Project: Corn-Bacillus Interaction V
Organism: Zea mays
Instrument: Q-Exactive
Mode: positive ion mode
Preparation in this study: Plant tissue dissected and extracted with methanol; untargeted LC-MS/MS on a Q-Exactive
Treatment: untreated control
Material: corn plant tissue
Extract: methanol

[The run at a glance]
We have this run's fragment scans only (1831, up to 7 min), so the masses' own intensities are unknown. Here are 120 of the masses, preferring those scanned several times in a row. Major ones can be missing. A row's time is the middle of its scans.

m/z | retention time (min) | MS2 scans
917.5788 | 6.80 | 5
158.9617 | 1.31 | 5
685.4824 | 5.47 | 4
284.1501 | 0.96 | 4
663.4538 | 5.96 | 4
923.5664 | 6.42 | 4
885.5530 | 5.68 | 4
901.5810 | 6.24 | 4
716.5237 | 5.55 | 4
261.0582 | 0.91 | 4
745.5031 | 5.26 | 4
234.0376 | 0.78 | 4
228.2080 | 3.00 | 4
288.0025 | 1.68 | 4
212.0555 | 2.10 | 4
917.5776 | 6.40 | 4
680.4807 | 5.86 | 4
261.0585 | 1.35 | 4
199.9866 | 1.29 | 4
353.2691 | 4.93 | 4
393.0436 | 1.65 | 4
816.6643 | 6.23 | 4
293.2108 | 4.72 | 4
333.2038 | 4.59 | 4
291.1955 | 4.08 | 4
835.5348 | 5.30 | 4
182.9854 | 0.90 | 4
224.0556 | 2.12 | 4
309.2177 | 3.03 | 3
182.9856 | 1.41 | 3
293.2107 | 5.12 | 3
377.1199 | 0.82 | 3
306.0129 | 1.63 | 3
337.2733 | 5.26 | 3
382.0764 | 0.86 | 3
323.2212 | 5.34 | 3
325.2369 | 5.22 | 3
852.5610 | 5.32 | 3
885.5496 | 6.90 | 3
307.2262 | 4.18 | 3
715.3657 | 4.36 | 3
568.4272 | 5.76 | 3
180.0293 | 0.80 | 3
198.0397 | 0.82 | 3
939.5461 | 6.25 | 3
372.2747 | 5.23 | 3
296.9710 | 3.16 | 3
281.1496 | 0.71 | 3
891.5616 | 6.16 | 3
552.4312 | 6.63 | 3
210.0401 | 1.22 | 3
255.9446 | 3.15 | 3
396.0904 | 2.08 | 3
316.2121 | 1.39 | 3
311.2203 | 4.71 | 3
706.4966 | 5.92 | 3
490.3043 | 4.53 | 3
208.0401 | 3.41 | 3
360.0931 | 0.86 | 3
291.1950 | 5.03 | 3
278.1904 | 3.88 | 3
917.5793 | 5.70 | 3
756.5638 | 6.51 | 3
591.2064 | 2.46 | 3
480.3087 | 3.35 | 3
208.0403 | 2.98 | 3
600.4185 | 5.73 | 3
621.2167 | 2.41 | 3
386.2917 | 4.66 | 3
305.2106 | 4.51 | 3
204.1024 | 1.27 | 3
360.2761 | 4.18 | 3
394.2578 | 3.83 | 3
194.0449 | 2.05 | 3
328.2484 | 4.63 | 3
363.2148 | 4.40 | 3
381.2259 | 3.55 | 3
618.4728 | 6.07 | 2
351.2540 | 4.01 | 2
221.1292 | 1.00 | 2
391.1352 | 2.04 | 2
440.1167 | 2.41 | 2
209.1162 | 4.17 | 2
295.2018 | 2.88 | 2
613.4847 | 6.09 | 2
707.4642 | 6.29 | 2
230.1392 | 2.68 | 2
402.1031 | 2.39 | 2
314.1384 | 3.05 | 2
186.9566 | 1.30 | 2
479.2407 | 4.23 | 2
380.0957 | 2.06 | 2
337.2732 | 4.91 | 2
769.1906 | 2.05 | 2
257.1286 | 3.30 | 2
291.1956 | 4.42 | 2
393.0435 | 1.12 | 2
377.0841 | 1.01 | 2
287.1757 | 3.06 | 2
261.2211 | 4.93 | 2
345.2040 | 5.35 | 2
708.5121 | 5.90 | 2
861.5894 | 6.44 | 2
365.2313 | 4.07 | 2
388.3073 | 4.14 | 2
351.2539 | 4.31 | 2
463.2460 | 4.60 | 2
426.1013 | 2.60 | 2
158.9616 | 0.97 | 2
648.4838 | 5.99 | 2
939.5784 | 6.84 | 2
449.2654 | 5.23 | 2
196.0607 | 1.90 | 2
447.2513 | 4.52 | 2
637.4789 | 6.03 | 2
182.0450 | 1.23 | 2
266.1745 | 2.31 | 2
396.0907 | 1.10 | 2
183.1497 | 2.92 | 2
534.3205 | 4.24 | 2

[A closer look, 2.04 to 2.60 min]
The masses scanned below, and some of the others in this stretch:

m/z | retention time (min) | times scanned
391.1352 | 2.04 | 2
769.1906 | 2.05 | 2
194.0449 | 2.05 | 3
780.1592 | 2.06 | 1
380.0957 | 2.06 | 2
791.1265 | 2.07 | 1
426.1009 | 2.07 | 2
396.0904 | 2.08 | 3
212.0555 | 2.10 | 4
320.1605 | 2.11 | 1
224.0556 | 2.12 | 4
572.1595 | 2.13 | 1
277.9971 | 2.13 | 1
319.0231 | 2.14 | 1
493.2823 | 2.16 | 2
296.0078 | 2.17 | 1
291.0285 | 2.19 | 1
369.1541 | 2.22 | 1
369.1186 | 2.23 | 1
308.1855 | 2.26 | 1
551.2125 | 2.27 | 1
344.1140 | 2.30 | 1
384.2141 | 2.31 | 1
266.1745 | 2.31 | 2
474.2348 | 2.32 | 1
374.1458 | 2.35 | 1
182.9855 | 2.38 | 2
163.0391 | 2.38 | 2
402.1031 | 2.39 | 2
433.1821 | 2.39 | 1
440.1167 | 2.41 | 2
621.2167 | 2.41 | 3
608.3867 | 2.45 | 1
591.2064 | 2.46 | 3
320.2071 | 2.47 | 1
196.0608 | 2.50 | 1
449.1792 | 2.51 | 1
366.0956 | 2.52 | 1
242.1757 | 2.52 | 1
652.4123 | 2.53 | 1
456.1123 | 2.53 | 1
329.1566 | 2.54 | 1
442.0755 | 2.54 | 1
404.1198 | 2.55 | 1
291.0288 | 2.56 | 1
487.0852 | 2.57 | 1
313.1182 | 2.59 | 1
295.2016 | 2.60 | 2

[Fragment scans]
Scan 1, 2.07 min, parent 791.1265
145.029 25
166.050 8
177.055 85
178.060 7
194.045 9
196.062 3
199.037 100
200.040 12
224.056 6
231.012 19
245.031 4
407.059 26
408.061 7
Ion formula probably C32H32NaO22+.
Fragment ions: 145.029: C9H5O2+; 177.055: C10H9O3+; 199.037: C10H8NaO3+; 231.012: C6H8NaO8+

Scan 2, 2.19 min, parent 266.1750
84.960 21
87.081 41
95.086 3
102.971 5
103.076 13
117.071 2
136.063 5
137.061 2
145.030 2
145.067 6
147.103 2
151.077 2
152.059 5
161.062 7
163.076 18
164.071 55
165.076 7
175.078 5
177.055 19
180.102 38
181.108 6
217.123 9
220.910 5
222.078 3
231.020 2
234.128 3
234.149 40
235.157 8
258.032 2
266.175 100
Ion C15H24NO3+, likely [M+H]+ of C15H23NO3; structure open.
Fragment ions: 87.081: C5H11O+ loss of C10H13NO2; 95.086: C7H11+ loss of C8H13NO3; 103.076: C5H11O2+ loss of C10H13NO; 163.076: C10H11O2+ loss of C5H13NO; 164.071: C9H10NO2+ loss of C6H14O; 180.102: C10H14NO2+ loss of C5H10O; 217.123: C14H17O2+; 234.149: C14H20NO2+ loss of CH4O; 235.157: C14H21NO2+•; 266.175: C15H24NO3+ precursor

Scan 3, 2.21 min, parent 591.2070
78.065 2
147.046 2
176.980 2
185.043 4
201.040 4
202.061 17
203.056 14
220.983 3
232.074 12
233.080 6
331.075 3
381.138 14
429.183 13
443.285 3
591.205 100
Ion C27H36NaO13+, likely [M+Na]+ of C27H36O13; structure open.
Candidates for C27H36O13 [M+Na]+, with the chance of each: 45% COc1cc(C=CCO)ccc1OC(CO)C(OC1OC(CO)C(O)C(O)C1O)c1cc(OC)c(O)c(OC)c1; 22% Guaiacylglycerol beta-sinapyl ether 7-O-glucoside, COc1cc(C(OC2OC(CO)C(O)C(O)C2O)C(CO)Oc2c(OC)cc(C=CCO)cc2OC)ccc1O; 33% other
Fragment ions: 185.043: C6H10NaO5+; 201.040: C8H9O6+; 203.056: C8H11O6+; 232.074: C13H12O4+•; 591.205: C27H36NaO13+ precursor

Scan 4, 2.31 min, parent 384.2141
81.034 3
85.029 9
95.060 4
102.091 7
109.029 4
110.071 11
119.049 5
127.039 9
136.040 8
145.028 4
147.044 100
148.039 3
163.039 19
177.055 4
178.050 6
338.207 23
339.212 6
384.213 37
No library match. Candidate ion formulas, none certain: C18H30N3O6+, score 0.65. The first would be C18H29N3O6 as [M+H]+. If C18H30N3O6+: peaks explained: 338.207 C17H28N3O4+, 178.050 C9H8NO3+, 163.039 C9H7O3+, 147.044 C9H7O2+, 136.040 C7H6NO2+, 127.039 C6H7O3+, 119.049 C8H7O+, 110.071 C5H8N3+, 102.091 C5H12NO+, 85.029 C4H5O2+. Neutral losses: CH2O2 to 338.207.

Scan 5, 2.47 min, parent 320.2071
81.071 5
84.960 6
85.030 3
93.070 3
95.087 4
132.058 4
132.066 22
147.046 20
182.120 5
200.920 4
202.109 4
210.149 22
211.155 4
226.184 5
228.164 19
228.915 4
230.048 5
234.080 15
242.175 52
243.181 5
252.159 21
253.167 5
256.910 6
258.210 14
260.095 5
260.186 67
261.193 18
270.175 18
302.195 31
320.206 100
Ion C15H30NO6+, likely [M+H]+ of C15H29NO6; structure open.
Fragment ions: 81.071: C6H9+; 85.030: C4H5O2+; 93.070: C7H9+; 132.066: C5H10NO3+ loss of C10H20O3; 202.109: C9H16NO4+ loss of C6H14O2; 210.149: C12H20NO2+; 242.175: C13H24NO3+ loss of C2H6O3; 252.159: C14H22NO3+; 260.186: C13H26NO4+ loss of C2H4O2; 302.195: C15H28NO5+ loss of H2O; 320.206: C15H30NO6+ precursor

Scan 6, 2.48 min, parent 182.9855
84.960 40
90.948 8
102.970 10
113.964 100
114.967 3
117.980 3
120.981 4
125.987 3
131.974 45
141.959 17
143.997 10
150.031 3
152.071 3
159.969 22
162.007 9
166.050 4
Likely inorganic or metal-containing ion.

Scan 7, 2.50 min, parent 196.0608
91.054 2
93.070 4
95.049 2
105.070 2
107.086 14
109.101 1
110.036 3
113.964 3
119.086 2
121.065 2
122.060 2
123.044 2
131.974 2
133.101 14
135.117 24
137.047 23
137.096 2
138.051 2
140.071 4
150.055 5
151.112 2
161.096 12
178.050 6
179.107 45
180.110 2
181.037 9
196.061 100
Ion C9H10NO4+, likely [M+H]+ of C9H9NO4; structure open.

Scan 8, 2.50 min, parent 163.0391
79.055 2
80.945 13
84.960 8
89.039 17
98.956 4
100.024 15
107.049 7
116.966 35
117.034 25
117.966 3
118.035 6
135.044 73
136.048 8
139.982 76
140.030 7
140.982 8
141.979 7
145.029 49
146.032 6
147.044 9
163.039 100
Ion formula probably C9H7O3+.

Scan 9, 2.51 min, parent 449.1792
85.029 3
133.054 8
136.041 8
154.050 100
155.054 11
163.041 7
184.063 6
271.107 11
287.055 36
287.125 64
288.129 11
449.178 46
The ion is C21H30NaO9+. A better scan would help confirm this.

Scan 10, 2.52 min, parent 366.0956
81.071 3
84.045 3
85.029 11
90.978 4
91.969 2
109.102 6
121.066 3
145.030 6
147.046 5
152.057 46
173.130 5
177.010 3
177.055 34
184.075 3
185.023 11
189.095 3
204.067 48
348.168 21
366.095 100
Ion C18H17NNaO6+, likely [M+Na]+ of C18H17NO6; structure open. A better scan would help confirm this.
Candidates for C18H17NO6 [M+Na]+, with the chance of each: 27% O=C(C=Cc1ccc(O)c(O)c1)NC(Cc1ccc(O)cc1)C(=O)O; 73% other
Fragment ions: 81.071: C6H9+; 84.045: C4H6NO+; 85.029: C4H5O2+; 109.102: C8H13+; 177.055: C10H9O3+ loss of C8H8NNaO3; 184.075: C12H10NO+ loss of C6H7NaO5; 204.067: C11H10NO3+ loss of C7H7NaO3; 366.095: C18H17NNaO6+ precursor

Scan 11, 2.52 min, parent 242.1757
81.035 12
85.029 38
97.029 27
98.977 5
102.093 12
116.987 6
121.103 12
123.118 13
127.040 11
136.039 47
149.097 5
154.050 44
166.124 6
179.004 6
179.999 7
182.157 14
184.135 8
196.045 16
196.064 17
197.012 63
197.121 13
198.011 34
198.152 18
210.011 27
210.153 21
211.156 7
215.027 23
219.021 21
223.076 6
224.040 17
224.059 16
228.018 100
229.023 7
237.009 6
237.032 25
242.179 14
Ion formula probably C13H24NO3+. A better scan would help confirm this. Much of the strong signal is not assigned to this ion.

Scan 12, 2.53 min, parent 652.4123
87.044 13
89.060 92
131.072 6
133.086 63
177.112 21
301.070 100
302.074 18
The ion is C28H62NO15+.
Fragment ions: 87.044: C4H7O2+; 89.060: C4H9O2+; 131.072: C6H11O3+; 133.086: C6H13O3+; 177.112: C8H17O4+

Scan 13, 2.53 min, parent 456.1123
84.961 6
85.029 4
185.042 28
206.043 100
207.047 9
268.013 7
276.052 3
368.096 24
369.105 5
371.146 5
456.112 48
Ion formula probably C17H23NNaO12+. This ion alone may not settle the call.
Fragment ions: 85.029: C4H5O2+; 185.042: C6H10NaO5+; 206.043: C8H9NNaO4+; 456.112: C17H23NNaO12+ precursor

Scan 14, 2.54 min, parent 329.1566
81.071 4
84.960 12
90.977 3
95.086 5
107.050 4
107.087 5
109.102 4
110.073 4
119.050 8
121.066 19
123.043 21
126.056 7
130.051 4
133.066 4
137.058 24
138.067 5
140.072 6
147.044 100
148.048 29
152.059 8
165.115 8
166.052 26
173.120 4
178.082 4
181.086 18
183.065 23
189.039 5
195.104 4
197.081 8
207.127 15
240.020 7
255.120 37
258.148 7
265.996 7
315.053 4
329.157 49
Ion C14H26NaO7+, likely [M+Na]+ of C14H26O7; structure open. A better scan would help confirm this.
Fragment ions: 95.086: C7H11+; 107.087: C8H11+; 119.050: C8H7O+; 123.043: C7H7O2+; 137.058: C6H10NaO2+ loss of C8H16O5; 147.044: C9H7O2+; 189.039: C7H9O6+; 255.120: C11H20NaO5+ loss of C3H6O2; 329.157: C14H26NaO7+ precursor

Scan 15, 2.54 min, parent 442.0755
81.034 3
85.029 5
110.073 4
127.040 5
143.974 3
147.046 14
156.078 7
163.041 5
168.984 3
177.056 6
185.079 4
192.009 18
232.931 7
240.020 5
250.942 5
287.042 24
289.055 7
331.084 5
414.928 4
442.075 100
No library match. No formula scored well. Low-mass fragments fit 85.029 C4H5O2+, 81.034 C5H5O+.

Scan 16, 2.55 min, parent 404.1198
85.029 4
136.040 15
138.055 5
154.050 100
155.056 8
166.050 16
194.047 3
Ion C16H22NO11+, likely [M+H]+ of C16H21NO11; structure open. This ion alone may not settle the call.
Fragment ions: 136.040: C7H6NO2+; 138.055: C7H8NO2+; 154.050: C7H8NO3+; 166.050: C8H8NO3+

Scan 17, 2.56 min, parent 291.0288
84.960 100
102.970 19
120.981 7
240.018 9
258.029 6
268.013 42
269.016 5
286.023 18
Probably not a sample metabolite as such: calcium adduct ion, CaC11H11N2O5+.

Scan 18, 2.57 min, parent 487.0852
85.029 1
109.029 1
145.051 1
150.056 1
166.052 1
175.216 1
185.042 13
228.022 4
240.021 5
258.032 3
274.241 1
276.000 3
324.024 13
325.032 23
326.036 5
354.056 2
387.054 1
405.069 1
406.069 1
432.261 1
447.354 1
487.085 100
[M+Na]+ of C21H20O12; a weak lead is Hyperoside, O=c1c(OC2OC(CO)C(O)C(O)C2O)c(-c2ccc(O)c(O)c2)oc2cc(O)cc(O)c12 or something close to it.
Fragment ions: 85.029: C4H5O2+; 185.042: C6H10NaO5+; 324.024: C15H9NaO7+•; 325.032: C15H10NaO7+ loss of C6H10O5; 487.085: C21H20NaO12+ precursor

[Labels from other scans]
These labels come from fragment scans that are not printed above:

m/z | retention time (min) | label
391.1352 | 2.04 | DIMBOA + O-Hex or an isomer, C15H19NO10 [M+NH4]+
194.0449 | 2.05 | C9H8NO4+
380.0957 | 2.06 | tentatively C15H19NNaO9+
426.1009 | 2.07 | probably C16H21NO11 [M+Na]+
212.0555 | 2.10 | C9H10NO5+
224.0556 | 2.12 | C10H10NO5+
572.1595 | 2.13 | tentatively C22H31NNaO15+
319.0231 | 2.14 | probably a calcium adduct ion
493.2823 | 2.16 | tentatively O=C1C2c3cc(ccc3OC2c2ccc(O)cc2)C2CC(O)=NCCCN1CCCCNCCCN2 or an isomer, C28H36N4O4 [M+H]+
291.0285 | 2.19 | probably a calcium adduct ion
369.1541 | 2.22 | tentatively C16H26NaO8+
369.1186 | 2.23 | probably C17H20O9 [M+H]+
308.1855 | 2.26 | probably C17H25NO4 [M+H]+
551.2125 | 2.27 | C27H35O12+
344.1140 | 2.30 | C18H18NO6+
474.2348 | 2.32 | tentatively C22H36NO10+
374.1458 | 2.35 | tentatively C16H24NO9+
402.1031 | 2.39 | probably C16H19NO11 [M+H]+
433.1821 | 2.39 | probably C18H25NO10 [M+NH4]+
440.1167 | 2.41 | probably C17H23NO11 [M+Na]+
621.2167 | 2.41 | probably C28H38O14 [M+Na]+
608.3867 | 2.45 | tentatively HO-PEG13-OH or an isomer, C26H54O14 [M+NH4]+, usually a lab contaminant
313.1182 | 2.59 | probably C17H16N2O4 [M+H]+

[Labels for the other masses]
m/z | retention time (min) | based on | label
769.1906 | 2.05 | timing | probably [2M+Na]+ of the molecule that gives 391.1352 (DIMBOA + O-Hex or an isomer)
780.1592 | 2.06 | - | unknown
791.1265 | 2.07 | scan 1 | tentatively C32H32NaO22+
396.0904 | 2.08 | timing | probably [M+Na]+ of the molecule that gives 391.1352 (DIMBOA + O-Hex or an isomer)
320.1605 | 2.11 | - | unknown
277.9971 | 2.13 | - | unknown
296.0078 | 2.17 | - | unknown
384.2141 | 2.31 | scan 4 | unknown
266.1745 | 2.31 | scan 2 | probably C15H23NO3 [M+H]+
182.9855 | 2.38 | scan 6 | probably an inorganic or metal-containing ion
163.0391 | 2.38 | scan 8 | tentatively C9H7O3+
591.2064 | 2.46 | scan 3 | probably C27H36O13 [M+Na]+
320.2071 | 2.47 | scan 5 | probably C15H29NO6 [M+H]+
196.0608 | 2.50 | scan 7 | probably C9H9NO4 [M+H]+
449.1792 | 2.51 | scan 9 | probably C21H30NaO9+
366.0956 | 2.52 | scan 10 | probably C18H17NO6 [M+Na]+
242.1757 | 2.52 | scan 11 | tentatively C13H24NO3+ (the spectrum may be mixed)
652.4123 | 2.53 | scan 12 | C28H62NO15+
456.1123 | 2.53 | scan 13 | tentatively C17H23NNaO12+
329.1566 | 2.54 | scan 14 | probably C14H26O7 [M+Na]+
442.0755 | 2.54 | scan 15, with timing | probably [M+K]+ of the molecule that gives 404.1198 (C16H21NO11)
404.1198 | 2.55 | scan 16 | probably C16H21NO11 [M+H]+
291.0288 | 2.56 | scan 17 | probably a calcium adduct ion
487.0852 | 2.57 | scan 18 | tentatively Hyperoside or an isomer, C21H20O12 [M+Na]+
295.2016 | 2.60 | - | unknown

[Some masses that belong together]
- At 2.04 min, 3 masses probably come from one molecule, DIMBOA + O-Hex or an isomer (C15H19NO10): 391.1352 [M+NH4]+, 396.0904 [M+Na]+ and 769.1906 [2M+Na]+.
- At 2.55 min, 2 masses probably come from one molecule, C16H21NO11: 404.1198 [M+H]+ and 442.0755 [M+K]+.